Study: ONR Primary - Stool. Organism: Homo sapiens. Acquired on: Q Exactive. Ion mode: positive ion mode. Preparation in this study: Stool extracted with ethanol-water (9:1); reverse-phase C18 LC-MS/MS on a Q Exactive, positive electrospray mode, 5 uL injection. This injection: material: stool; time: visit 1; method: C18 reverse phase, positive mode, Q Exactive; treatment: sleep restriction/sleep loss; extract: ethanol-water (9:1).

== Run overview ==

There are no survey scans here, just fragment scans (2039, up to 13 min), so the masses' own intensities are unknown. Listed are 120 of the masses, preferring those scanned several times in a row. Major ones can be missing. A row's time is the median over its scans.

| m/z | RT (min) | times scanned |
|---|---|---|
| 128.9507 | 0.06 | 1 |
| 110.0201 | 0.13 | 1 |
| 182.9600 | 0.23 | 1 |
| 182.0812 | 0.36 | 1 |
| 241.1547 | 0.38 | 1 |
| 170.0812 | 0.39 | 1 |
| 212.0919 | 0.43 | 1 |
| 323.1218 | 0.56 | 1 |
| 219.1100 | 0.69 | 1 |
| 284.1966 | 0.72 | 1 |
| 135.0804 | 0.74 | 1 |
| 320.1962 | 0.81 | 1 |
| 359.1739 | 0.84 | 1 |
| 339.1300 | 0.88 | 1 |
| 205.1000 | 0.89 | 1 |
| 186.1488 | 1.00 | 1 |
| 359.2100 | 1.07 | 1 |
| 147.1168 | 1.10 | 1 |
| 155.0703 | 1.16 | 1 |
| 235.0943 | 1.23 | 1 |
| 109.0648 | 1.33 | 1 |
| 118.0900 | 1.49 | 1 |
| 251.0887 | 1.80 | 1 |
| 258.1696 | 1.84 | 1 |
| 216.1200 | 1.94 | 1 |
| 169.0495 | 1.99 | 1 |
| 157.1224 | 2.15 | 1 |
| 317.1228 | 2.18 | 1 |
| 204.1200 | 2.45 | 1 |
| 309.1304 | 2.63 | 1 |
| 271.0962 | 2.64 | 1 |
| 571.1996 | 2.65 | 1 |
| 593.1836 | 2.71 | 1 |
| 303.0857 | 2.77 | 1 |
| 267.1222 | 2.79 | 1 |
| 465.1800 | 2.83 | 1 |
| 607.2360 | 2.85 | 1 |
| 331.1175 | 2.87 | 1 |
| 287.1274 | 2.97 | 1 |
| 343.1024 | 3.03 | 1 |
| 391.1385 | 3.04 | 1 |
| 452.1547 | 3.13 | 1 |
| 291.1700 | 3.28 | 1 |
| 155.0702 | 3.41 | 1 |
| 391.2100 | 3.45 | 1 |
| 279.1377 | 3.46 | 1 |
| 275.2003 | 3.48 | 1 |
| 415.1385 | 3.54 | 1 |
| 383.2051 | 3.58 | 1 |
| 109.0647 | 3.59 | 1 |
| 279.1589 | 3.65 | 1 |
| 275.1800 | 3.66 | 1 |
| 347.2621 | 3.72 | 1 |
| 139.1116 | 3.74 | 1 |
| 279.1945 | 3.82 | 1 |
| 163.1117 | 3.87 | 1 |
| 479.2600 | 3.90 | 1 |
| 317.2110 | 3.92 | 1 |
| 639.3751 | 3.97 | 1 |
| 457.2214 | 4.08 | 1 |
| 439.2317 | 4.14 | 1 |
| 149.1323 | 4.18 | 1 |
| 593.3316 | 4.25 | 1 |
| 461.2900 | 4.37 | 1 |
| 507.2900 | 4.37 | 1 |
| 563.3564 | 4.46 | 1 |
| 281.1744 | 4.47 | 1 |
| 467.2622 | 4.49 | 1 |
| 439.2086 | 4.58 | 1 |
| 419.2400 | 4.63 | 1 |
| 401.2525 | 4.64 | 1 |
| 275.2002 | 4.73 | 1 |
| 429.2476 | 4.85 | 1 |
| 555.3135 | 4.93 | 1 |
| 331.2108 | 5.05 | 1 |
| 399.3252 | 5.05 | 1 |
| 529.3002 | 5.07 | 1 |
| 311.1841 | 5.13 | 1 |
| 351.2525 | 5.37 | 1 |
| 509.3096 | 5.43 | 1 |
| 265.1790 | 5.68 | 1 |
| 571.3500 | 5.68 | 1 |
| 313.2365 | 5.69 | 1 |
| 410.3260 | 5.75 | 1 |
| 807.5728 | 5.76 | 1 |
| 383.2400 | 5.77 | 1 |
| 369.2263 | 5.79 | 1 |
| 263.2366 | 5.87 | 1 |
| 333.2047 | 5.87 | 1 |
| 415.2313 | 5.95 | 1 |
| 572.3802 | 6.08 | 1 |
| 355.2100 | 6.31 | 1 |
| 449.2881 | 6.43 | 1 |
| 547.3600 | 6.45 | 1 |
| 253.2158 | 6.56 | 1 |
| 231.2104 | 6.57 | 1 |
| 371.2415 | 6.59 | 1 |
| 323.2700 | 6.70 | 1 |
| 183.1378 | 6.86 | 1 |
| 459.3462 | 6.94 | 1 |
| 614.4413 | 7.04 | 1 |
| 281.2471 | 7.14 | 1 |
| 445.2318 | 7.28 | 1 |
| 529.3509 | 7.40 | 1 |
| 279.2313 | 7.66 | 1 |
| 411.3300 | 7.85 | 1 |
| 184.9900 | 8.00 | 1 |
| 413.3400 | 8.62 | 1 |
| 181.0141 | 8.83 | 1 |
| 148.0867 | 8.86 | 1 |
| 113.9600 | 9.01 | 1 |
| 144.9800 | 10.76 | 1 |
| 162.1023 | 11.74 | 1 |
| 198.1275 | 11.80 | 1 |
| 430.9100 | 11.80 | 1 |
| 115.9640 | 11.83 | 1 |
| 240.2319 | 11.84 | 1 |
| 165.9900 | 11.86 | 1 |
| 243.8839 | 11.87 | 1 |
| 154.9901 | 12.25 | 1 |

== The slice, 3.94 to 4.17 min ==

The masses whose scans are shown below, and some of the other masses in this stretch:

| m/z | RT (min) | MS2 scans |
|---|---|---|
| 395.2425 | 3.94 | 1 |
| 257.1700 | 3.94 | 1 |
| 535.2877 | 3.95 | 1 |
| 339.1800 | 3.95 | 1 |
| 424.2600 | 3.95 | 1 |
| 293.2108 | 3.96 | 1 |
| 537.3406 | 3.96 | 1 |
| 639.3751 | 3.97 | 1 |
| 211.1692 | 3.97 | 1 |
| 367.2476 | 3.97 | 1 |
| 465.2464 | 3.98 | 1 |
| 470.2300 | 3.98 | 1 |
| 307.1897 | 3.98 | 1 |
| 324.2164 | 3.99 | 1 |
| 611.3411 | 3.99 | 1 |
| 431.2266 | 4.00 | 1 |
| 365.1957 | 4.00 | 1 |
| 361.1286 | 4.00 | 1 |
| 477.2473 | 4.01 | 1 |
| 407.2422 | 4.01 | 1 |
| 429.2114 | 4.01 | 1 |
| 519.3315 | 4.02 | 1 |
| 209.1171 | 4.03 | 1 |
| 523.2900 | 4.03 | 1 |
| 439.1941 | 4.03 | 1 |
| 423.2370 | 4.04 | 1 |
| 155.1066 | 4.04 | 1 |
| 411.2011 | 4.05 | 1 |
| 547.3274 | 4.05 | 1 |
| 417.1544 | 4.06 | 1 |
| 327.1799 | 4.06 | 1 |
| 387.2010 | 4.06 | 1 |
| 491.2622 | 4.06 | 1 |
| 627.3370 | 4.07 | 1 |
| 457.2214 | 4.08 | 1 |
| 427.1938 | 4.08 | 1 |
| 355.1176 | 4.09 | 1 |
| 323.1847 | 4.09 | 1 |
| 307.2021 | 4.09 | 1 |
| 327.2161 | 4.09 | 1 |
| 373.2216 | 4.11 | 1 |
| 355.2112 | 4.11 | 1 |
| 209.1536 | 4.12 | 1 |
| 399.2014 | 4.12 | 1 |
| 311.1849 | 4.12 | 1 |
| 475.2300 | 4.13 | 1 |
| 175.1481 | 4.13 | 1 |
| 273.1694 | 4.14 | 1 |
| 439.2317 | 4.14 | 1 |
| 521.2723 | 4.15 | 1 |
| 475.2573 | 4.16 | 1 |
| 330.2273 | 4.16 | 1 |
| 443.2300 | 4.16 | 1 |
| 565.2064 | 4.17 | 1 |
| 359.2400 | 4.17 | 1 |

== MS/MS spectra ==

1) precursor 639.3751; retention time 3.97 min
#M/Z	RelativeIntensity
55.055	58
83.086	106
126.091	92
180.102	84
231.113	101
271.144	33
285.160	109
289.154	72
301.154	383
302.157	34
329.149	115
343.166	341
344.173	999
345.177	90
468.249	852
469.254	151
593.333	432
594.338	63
Tentative composition C35H51N4O7+. Estimated probability 0.77. Class: Tetrapyrroles and derivatives.
Annotated peaks: 593.333 = C33H45N4O6+ (loss of C2H6O); 468.249 = C26H34N3O5+ (loss of C9H17NO2); 344.173 = C19H24N2O4+•; 343.166 = C19H23N2O4+; 329.149 = C18H21N2O4+; 301.154 = C17H21N2O3+; 289.154 = C16H21N2O3+; 285.160 = C17H21N2O2+; 231.113 = C13H15N2O2+; 180.102 = C10H14NO2+; 126.091 = C7H12NO+; 83.086 = C6H11+; 55.055 = C4H7+

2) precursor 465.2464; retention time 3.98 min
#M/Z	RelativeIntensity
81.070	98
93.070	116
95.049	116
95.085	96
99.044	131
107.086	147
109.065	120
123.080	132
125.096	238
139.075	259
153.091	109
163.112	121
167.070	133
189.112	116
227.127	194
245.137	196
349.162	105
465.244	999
Low-mass fragments fit 163.112 C11H15O+, 109.065 C7H9O+, 107.086 C8H11+, 99.044 C5H7O2+, 95.085 C7H11+, 95.049 C6H7O+, 93.070 C7H9+, 81.070 C6H9+. Candidate ion formulas, none certain: C25H37O8+ 0.19. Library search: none. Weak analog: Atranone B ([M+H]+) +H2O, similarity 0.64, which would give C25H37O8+.

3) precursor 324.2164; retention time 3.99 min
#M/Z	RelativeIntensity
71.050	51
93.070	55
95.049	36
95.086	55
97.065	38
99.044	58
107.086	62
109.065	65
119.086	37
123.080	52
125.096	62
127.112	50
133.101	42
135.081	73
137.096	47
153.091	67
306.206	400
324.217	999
Ion formula C18H30NO4+; adduct and structure open. Estimated probability 0.99.
Annotated peaks: 324.217 = C18H30NO4+ (precursor); 306.206 = C18H28NO3+ (loss of H2O); 153.091 = C9H13O2+ (loss of C9H17NO2); 137.096 = C9H13O+ (loss of C9H17NO3); 127.112 = C8H15O+ (loss of C10H15NO3); 119.086 = C9H11+; 109.065 = C7H9O+; 107.086 = C8H11+; 99.044 = C5H7O2+; 97.065 = C6H9O+; 95.086 = C7H11+; 95.049 = C6H7O+; 93.070 = C7H9+; 71.050 = C4H7O+

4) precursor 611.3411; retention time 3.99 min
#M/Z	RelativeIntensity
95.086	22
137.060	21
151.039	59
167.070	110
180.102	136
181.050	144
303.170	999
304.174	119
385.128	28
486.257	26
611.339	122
Tentative composition C33H47N4O7+. This scan alone may not settle the call. Estimated probability 0.77.
Annotated peaks: 611.339 = C33H47N4O7+ (precursor); 303.170 = C17H23N2O3+; 181.050 = C9H9O4+; 180.102 = C10H14NO2+; 167.070 = C9H11O3+; 151.039 = C8H7O3+

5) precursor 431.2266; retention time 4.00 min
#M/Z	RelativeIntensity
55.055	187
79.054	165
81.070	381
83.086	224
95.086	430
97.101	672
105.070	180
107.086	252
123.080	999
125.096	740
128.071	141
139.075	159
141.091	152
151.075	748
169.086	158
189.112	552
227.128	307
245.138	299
Tentative composition C21H35O9+.
Annotated peaks: 245.138 = C12H21O5+ (loss of C9H14O4); 227.128 = C12H19O4+; 189.112 = C9H17O4+; 169.086 = C9H13O3+; 151.075 = C9H11O2+; 141.091 = C8H13O2+; 139.075 = C8H11O2+; 107.086 = C8H11+; 105.070 = C8H9+; 97.101 = C7H13+; 95.086 = C7H11+; 83.086 = C6H11+; 81.070 = C6H9+; 79.054 = C6H7+; 55.055 = C4H7+

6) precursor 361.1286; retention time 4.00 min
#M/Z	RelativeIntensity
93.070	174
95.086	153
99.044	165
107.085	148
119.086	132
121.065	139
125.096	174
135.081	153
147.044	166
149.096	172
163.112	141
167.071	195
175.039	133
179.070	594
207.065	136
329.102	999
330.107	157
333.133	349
Likely formula C19H20O7 ([M+H]+, ion C19H21O7+). Estimated probability 0.72.
Annotated peaks: 333.133 = C18H21O6+ (loss of CO); 329.102 = C18H17O6+ (loss of CH4O); 207.065 = C11H11O4+ (loss of C8H10O3); 179.070 = C10H11O3+ (loss of C9H10O4); 175.039 = C10H7O3+ (loss of C9H14O4); 167.071 = C9H11O3+ (loss of C10H10O4); 163.112 = C11H15O+ (loss of C8H6O6); 147.044 = C9H7O2+; 121.065 = C8H9O+; 119.086 = C9H11+; 107.085 = C8H11+; 99.044 = C5H7O2+; 95.086 = C7H11+; 93.070 = C7H9+

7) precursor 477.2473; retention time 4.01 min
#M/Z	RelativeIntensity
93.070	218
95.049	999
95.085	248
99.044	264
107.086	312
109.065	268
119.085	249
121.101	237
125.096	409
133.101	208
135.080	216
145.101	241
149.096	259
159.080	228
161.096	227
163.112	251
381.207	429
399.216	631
Candidate ion formulas, none certain: C26H37O8+ 0.81. Under C26H37O8+: peaks explained: 399.216 C24H31O5+, 381.207 C24H29O4+, 163.112 C11H15O+, 161.096 C11H13O+, 159.080 C11H11O+, 145.101 C11H13+, 119.085 C9H11+, 109.065 C7H9O+, 107.086 C8H11+, 99.044 C5H7O2+, 95.085 C7H11+, 95.049 C6H7O+, 93.070 C7H9+. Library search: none. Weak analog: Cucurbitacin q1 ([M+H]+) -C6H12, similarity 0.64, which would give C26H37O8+.

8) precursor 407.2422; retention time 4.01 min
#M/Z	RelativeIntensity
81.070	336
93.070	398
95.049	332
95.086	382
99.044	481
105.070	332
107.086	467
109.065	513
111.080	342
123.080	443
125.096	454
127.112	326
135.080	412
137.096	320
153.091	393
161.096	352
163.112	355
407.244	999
Level 4: C23H34O6 | [M+H]+.
Annotated peaks: 407.244 = C23H35O6+ (precursor); 163.112 = C11H15O+; 161.096 = C11H13O+; 153.091 = C9H13O2+; 137.096 = C9H13O+; 127.112 = C8H15O+; 111.080 = C7H11O+; 109.065 = C7H9O+; 107.086 = C8H11+; 105.070 = C8H9+; 99.044 = C5H7O2+; 95.086 = C7H11+; 95.049 = C6H7O+; 93.070 = C7H9+; 81.070 = C6H9+

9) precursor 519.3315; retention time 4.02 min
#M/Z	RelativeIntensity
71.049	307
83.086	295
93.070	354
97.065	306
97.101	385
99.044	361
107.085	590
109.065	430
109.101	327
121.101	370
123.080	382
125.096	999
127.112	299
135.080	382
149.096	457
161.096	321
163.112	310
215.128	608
Candidate ion formulas, none certain: C30H47O7+ 0.86. Top candidate: [M+H]+ of C30H46O7. Under C30H47O7+: fragments: 215.128 C11H19O4+, 163.112 C11H15O+, 161.096 C11H13O+, 127.112 C8H15O+, 109.101 C8H13+, 109.065 C7H9O+, 107.085 C8H11+, 99.044 C5H7O2+, 97.101 C7H13+, 97.065 C6H9O+, 93.070 C7H9+, 83.086 C6H11+, 71.049 C4H7O+. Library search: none.

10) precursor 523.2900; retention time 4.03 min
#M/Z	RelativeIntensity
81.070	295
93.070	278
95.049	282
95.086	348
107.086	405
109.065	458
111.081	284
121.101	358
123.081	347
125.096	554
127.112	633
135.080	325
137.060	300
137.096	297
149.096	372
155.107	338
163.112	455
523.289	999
Candidate ion formulas, none certain: C28H43O9+ 0.85. Under C28H43O9+: assigned product ions: 163.112 C11H15O+, 155.107 C9H15O2+, 137.096 C9H13O+, 137.060 C8H9O2+, 127.112 C8H15O+, 111.081 C7H11O+, 109.065 C7H9O+, 107.086 C8H11+, 95.086 C7H11+, 95.049 C6H7O+, 93.070 C7H9+, 81.070 C6H9+. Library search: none.

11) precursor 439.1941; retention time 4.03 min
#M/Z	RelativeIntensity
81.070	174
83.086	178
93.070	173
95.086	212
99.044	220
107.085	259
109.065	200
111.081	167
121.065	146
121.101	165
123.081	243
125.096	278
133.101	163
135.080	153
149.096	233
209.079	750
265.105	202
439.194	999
Likely formula C20H32O9 ([M+Na]+, ion C20H32NaO9+). This scan alone may not settle the call. Estimated probability 0.87.
Annotated peaks: 439.194 = C20H32NaO9+ (precursor); 265.105 = C12H18NaO5+ (loss of C8H14O4); 209.079 = C9H14NaO4+; 121.065 = C8H9O+; 111.081 = C7H11O+; 109.065 = C7H9O+; 107.085 = C8H11+; 99.044 = C5H7O2+; 95.086 = C7H11+; 93.070 = C7H9+; 83.086 = C6H11+; 81.070 = C6H9+

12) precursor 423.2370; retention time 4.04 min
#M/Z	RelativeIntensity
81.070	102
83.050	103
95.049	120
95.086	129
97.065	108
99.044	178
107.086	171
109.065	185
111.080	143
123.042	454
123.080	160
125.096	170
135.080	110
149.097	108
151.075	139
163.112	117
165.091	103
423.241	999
Low-mass fragments fit 163.112 C11H15O+, 111.080 C7H11O+, 109.065 C7H9O+, 107.086 C8H11+, 99.044 C5H7O2+, 97.065 C6H9O+, 95.086 C7H11+, 95.049 C6H7O+, 83.050 C5H7O+, 81.070 C6H9+. No confident formula. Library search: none.

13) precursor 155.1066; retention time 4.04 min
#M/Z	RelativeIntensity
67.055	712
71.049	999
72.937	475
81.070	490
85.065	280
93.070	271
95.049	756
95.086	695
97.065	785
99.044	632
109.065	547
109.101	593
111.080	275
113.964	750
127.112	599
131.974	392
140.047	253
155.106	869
Ion formula C9H15O2+; adduct and structure open. Estimated probability 1.00.
Annotated peaks: 155.106 = C9H15O2+ (precursor); 127.112 = C8H15O+ (loss of CO); 111.080 = C7H11O+ (loss of C2H4O); 109.101 = C8H13+ (loss of CH2O2); 109.065 = C7H9O+ (loss of C2H6O); 99.044 = C5H7O2+ (loss of C4H8); 97.065 = C6H9O+ (loss of C3H6O); 95.086 = C7H11+ (loss of C2H4O2); 95.049 = C6H7O+ (loss of C3H8O); 93.070 = C7H9+ (loss of C2H6O2); 85.065 = C5H9O+ (loss of C4H6O); 81.070 = C6H9+ (loss of C3H6O2); 71.049 = C4H7O+ (loss of C5H8O); 67.055 = C5H7+ (loss of C4H8O2)

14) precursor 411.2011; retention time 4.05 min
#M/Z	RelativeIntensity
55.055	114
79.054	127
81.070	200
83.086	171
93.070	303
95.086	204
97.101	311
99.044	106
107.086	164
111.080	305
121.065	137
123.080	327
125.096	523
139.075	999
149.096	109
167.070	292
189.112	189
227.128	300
Tentative composition C21H31O8+. Estimated probability 0.81.
Annotated peaks: 227.128 = C12H19O4+ (loss of C9H12O4); 189.112 = C9H17O4+; 167.070 = C9H11O3+; 139.075 = C8H11O2+; 121.065 = C8H9O+; 111.080 = C7H11O+; 107.086 = C8H11+; 99.044 = C5H7O2+; 97.101 = C7H13+; 95.086 = C7H11+; 93.070 = C7H9+; 83.086 = C6H11+; 81.070 = C6H9+; 79.054 = C6H7+; 55.055 = C4H7+

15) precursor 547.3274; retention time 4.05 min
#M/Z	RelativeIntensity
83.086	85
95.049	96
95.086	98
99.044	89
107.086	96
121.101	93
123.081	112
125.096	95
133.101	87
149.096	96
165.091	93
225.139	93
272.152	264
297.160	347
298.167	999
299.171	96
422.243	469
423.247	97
Likely formula C32H42N4O4 ([M+H]+, ion C32H43N4O4+). This scan alone may not settle the call. Estimated probability 0.73.
Annotated peaks: 422.243 = C25H32N3O3+ (loss of C7H11NO); 298.167 = C18H22N2O2+•; 297.160 = C18H21N2O2+; 272.152 = C16H20N2O2+•; 225.139 = C15H17N2+; 165.091 = C10H13O2+; 107.086 = C8H11+; 99.044 = C5H7O2+; 95.086 = C7H11+; 95.049 = C6H7O+; 83.086 = C6H11+

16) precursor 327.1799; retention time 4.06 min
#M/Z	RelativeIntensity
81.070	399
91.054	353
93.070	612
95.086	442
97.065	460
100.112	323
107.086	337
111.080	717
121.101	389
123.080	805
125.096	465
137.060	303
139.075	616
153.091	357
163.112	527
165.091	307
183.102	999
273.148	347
Likely formula C17H26O6 ([M+H]+, ion C17H27O6+). Estimated probability 0.84.
Annotated peaks: 273.148 = C17H21O3+ (loss of 3 H2O); 183.102 = C10H15O3+ (loss of C7H12O3); 165.091 = C10H13O2+ (loss of C7H14O4); 163.112 = C11H15O+ (loss of C6H12O5); 153.091 = C9H13O2+ (loss of C8H14O4); 139.075 = C8H11O2+ (loss of C9H16O4); 137.060 = C8H9O2+ (loss of C9H18O4); 111.080 = C7H11O+; 107.086 = C8H11+; 97.065 = C6H9O+; 95.086 = C7H11+; 93.070 = C7H9+; 91.054 = C7H7+; 81.070 = C6H9+

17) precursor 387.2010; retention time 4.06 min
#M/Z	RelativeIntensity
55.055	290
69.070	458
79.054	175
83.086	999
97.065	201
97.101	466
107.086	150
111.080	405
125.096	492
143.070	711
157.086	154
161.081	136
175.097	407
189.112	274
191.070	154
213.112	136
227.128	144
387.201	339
Likely formula C19H30O8 ([M+H]+, ion C19H31O8+). Estimated probability 0.80.
Annotated peaks: 387.201 = C19H31O8+ (precursor); 227.128 = C12H19O4+ (loss of C7H12O4); 213.112 = C11H17O4+ (loss of C8H14O4); 191.070 = C11H11O3+; 189.112 = C9H17O4+ (loss of C10H14O4); 175.097 = C8H15O4+; 161.081 = C7H13O4+; 157.086 = C8H13O3+; 143.070 = C7H11O3+; 111.080 = C7H11O+; 107.086 = C8H11+; 97.101 = C7H13+; 97.065 = C6H9O+; 83.086 = C6H11+; 79.054 = C6H7+; 69.070 = C5H9+; 55.055 = C4H7+

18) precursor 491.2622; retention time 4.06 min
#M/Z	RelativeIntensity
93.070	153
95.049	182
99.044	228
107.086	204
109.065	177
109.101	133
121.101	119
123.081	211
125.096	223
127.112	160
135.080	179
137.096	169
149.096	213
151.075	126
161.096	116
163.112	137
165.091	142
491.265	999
The ion is best explained as C27H39O8+.
Annotated peaks: 491.265 = C27H39O8+ (precursor); 165.091 = C10H13O2+; 163.112 = C11H15O+; 161.096 = C11H13O+; 151.075 = C9H11O2+; 137.096 = C9H13O+; 127.112 = C8H15O+; 109.101 = C8H13+; 109.065 = C7H9O+; 107.086 = C8H11+; 99.044 = C5H7O2+; 95.049 = C6H7O+; 93.070 = C7H9+

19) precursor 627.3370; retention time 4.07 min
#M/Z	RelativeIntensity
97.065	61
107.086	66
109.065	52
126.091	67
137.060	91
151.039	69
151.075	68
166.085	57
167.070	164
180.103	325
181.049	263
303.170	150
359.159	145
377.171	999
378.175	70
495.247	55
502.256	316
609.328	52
Likely formula C33H46N4O8 ([M+H]+, ion C33H47N4O8+). This scan alone may not settle the call. Estimated probability 0.80.
Annotated peaks: 609.328 = C33H45N4O7+ (loss of H2O); 502.256 = C26H36N3O7+ (loss of C7H11NO); 377.171 = C19H25N2O6+; 359.159 = C19H23N2O5+; 303.170 = C17H23N2O3+; 181.049 = C9H9O4+; 180.103 = C10H14NO2+; 167.070 = C9H11O3+; 166.085 = C9H12NO2+; 151.075 = C9H11O2+; 151.039 = C8H7O3+; 137.060 = C8H9O2+; 126.091 = C7H12NO+; 109.065 = C7H9O+; 107.086 = C8H11+; 97.065 = C6H9O+

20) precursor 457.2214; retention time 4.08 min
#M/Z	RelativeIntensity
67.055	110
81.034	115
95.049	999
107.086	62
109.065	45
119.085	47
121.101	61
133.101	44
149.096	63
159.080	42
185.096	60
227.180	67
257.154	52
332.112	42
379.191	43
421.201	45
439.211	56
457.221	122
Ion formula C26H33O7+; adduct and structure open. Estimated probability 1.00.
Annotated peaks: 457.221 = C26H33O7+ (precursor); 439.211 = C26H31O6+ (loss of H2O); 421.201 = C26H29O5+ (loss of 2 H2O); 379.191 = C24H27O4+ (loss of C2H6O3); 257.154 = C17H21O2+; 227.180 = C17H23+; 185.096 = C13H13O+; 159.080 = C11H11O+; 119.085 = C9H11+; 109.065 = C7H9O+; 107.086 = C8H11+; 95.049 = C6H7O+; 81.034 = C5H5O+; 67.055 = C5H7+

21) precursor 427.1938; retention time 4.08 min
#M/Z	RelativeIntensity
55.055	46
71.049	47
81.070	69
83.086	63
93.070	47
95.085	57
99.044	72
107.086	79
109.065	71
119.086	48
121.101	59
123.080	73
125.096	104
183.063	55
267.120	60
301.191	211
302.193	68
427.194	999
Tentative composition C19H32NaO9+. Estimated probability 0.56.
Annotated peaks: 427.194 = C19H32NaO9+ (precursor); 267.120 = C12H20NaO5+ (loss of C7H12O4); 183.063 = C7H12NaO4+; 119.086 = C9H11+; 109.065 = C7H9O+; 107.086 = C8H11+; 99.044 = C5H7O2+; 95.085 = C7H11+; 93.070 = C7H9+; 83.086 = C6H11+; 81.070 = C6H9+; 71.049 = C4H7O+; 55.055 = C4H7+

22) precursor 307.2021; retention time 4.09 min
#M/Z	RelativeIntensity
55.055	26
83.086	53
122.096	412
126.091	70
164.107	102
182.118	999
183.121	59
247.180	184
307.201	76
Tentative composition C17H27N2O3+. Estimated probability 0.51.
Annotated peaks: 307.201 = C17H27N2O3+ (precursor); 247.180 = C15H23N2O+ (loss of C2H4O2); 182.118 = C10H16NO2+ (loss of C7H11NO); 164.107 = C10H14NO+ (loss of C7H13NO2); 126.091 = C7H12NO+ (loss of C10H15NO2); 122.096 = C8H12N+ (loss of C9H15NO3); 83.086 = C6H11+

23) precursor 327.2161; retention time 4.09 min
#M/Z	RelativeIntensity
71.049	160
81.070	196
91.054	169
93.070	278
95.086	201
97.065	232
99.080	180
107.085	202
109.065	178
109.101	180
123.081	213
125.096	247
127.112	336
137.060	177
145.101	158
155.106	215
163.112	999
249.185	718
Likely formula C18H30O5 ([M+H]+, ion C18H31O5+). Estimated probability 0.76.
Annotated peaks: 249.185 = C16H25O2+ (loss of C2H6O3); 163.112 = C11H15O+ (loss of C7H16O4); 155.106 = C9H15O2+ (loss of C9H16O3); 145.101 = C11H13+; 137.060 = C8H9O2+ (loss of C10H22O3); 127.112 = C8H15O+; 109.101 = C8H13+; 109.065 = C7H9O+; 107.085 = C8H11+; 99.080 = C6H11O+; 97.065 = C6H9O+; 95.086 = C7H11+; 93.070 = C7H9+; 91.054 = C7H7+; 81.070 = C6H9+; 71.049 = C4H7O+

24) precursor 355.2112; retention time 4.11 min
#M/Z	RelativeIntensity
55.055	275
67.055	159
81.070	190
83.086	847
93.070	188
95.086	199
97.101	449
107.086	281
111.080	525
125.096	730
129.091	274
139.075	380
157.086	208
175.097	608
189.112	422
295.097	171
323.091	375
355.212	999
Tentative composition C19H31O6+. Estimated probability 0.88.
Annotated peaks: 355.212 = C19H31O6+ (precursor); 189.112 = C9H17O4+ (loss of C10H14O2); 175.097 = C8H15O4+ (loss of C11H16O2); 157.086 = C8H13O3+ (loss of C11H18O3); 139.075 = C8H11O2+; 129.091 = C7H13O2+; 111.080 = C7H11O+; 107.086 = C8H11+; 97.101 = C7H13+; 95.086 = C7H11+; 93.070 = C7H9+; 83.086 = C6H11+; 81.070 = C6H9+; 67.055 = C5H7+; 55.055 = C4H7+

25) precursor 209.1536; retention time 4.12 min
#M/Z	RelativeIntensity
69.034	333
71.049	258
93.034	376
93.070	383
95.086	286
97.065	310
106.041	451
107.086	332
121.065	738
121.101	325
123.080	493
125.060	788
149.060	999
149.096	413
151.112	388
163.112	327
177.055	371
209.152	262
Likely formula C13H20O2 ([M+H]+, ion C13H21O2+). Estimated probability 0.90.
Annotated peaks: 209.152 = C13H21O2+ (precursor); 163.112 = C11H15O+ (loss of C2H6O); 151.112 = C10H15O+ (loss of C3H6O); 125.060 = C7H9O2+ (loss of C6H12); 121.065 = C8H9O+ (loss of C5H12O); 107.086 = C8H11+ (loss of C5H10O2); 106.041 = C7H6O+•; 97.065 = C6H9O+ (loss of C7H12O); 95.086 = C7H11+ (loss of C6H10O2); 93.070 = C7H9+ (loss of C6H12O2); 93.034 = C6H5O+ (loss of C7H16O); 71.049 = C4H7O+ (loss of C9H14O); 69.034 = C4H5O+ (loss of C9H16O)

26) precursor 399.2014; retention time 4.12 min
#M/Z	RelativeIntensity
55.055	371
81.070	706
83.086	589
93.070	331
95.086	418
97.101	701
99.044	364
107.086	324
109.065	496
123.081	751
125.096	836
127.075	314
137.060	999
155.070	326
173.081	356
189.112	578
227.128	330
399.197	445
Tentative composition C20H31O8+. Estimated probability 0.78.
Annotated peaks: 399.197 = C20H31O8+ (precursor); 227.128 = C12H19O4+ (loss of C8H12O4); 189.112 = C9H17O4+; 173.081 = C8H13O4+; 155.070 = C8H11O3+; 137.060 = C8H9O2+; 127.075 = C7H11O2+; 109.065 = C7H9O+; 107.086 = C8H11+; 99.044 = C5H7O2+; 97.101 = C7H13+; 95.086 = C7H11+; 93.070 = C7H9+; 83.086 = C6H11+; 81.070 = C6H9+; 55.055 = C4H7+

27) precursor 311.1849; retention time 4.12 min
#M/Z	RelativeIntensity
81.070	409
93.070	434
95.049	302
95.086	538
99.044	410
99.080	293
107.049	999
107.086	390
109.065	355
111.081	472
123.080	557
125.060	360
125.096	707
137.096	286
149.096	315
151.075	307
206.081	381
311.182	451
Likely formula C17H26O5 ([M+H]+, ion C17H27O5+). Estimated probability 0.72.
Annotated peaks: 311.182 = C17H27O5+ (precursor); 151.075 = C9H11O2+ (loss of C8H16O3); 137.096 = C9H13O+ (loss of C8H14O4); 125.060 = C7H9O2+ (loss of C10H18O3); 111.081 = C7H11O+; 109.065 = C7H9O+; 107.086 = C8H11+; 107.049 = C7H7O+; 99.080 = C6H11O+; 99.044 = C5H7O2+; 95.086 = C7H11+; 95.049 = C6H7O+; 93.070 = C7H9+; 81.070 = C6H9+

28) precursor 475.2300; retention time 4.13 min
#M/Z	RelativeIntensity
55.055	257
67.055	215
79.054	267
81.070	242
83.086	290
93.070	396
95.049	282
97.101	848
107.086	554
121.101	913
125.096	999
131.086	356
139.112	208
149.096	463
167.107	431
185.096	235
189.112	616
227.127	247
Likely formula C26H34O8 ([M+H]+, ion C26H35O8+). This scan alone may not settle the call. Estimated probability 0.73.
Annotated peaks: 227.127 = C12H19O4+; 189.112 = C9H17O4+; 185.096 = C13H13O+; 167.107 = C10H15O2+; 139.112 = C9H15O+; 131.086 = C10H11+; 107.086 = C8H11+; 97.101 = C7H13+; 95.049 = C6H7O+; 93.070 = C7H9+; 83.086 = C6H11+; 81.070 = C6H9+; 79.054 = C6H7+; 67.055 = C5H7+; 55.055 = C4H7+

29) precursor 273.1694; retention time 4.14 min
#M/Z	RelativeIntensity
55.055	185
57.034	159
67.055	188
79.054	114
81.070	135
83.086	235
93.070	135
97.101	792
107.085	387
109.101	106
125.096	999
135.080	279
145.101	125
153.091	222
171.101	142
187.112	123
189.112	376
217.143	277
Likely formula C14H24O5 ([M+H]+, ion C14H25O5+). Estimated probability 0.80.
Annotated peaks: 217.143 = C11H21O4+ (loss of C3H4O); 189.112 = C9H17O4+ (loss of C5H8O); 187.112 = C13H15O+; 171.101 = C9H15O3+ (loss of C5H10O2); 153.091 = C9H13O2+ (loss of C5H12O3); 145.101 = C11H13+; 109.101 = C8H13+ (loss of C6H12O5); 107.085 = C8H11+ (loss of C6H14O5); 97.101 = C7H13+ (loss of C7H12O5); 93.070 = C7H9+ (loss of C7H16O5); 83.086 = C6H11+ (loss of C8H14O5); 81.070 = C6H9+ (loss of C8H16O5); 79.054 = C6H7+ (loss of C8H18O5); 67.055 = C5H7+; 57.034 = C3H5O+; 55.055 = C4H7+

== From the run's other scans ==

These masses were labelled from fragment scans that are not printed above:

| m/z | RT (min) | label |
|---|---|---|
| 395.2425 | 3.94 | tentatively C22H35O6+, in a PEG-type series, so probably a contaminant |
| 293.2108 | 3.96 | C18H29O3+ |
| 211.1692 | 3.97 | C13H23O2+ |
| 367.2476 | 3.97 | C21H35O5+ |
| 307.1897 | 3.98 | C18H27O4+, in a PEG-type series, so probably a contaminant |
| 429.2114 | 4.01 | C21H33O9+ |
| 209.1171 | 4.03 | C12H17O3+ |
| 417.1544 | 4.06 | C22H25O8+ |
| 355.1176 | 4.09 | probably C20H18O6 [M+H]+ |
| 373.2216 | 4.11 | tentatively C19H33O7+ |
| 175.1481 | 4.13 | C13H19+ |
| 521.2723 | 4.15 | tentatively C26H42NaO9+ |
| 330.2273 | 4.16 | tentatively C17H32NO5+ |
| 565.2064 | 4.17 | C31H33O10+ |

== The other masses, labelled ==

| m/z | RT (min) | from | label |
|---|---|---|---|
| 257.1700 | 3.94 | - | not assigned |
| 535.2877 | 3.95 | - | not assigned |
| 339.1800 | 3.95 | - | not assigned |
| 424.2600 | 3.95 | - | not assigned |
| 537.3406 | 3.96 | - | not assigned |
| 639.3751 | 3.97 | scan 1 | tentatively C35H51N4O7+ |
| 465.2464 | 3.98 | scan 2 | not assigned |
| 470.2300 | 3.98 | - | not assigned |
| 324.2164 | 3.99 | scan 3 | C18H30NO4+ |
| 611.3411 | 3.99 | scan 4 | tentatively C33H47N4O7+ |
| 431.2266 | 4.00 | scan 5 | tentatively C21H35O9+ |
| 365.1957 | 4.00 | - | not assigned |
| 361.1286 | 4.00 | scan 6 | probably C19H20O7 [M+H]+ |
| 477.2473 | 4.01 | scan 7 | not assigned |
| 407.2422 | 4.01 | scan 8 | probably C23H34O6 [M+H]+ |
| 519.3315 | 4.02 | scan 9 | not assigned |
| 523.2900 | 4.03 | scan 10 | not assigned |
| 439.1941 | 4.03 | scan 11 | probably C20H32O9 [M+Na]+ |
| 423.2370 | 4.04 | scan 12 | not assigned |
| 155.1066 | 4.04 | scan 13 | C9H15O2+ |
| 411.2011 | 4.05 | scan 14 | tentatively C21H31O8+ |
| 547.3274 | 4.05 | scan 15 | probably C32H42N4O4 [M+H]+ |
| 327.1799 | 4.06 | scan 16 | probably C17H26O6 [M+H]+ |
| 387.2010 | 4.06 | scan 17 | probably C19H30O8 [M+H]+ |
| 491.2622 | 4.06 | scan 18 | C27H39O8+ |
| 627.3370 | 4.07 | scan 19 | probably C33H46N4O8 [M+H]+ |
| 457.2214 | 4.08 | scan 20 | C26H33O7+ |
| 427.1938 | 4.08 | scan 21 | tentatively C19H32NaO9+ |
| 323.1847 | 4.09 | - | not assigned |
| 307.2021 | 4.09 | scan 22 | tentatively C17H27N2O3+ |
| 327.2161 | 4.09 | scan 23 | probably C18H30O5 [M+H]+ |
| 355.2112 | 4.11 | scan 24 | tentatively C19H31O6+ |
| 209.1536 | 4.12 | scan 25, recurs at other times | probably C13H20O2 [M+H]+ (perhaps background, or a peak's tail) |
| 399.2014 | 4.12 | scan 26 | tentatively C20H31O8+ |
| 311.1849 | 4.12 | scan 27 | probably C17H26O5 [M+H]+ |
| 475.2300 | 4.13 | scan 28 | probably C26H34O8 [M+H]+ |
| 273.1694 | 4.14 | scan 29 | probably C14H24O5 [M+H]+ |
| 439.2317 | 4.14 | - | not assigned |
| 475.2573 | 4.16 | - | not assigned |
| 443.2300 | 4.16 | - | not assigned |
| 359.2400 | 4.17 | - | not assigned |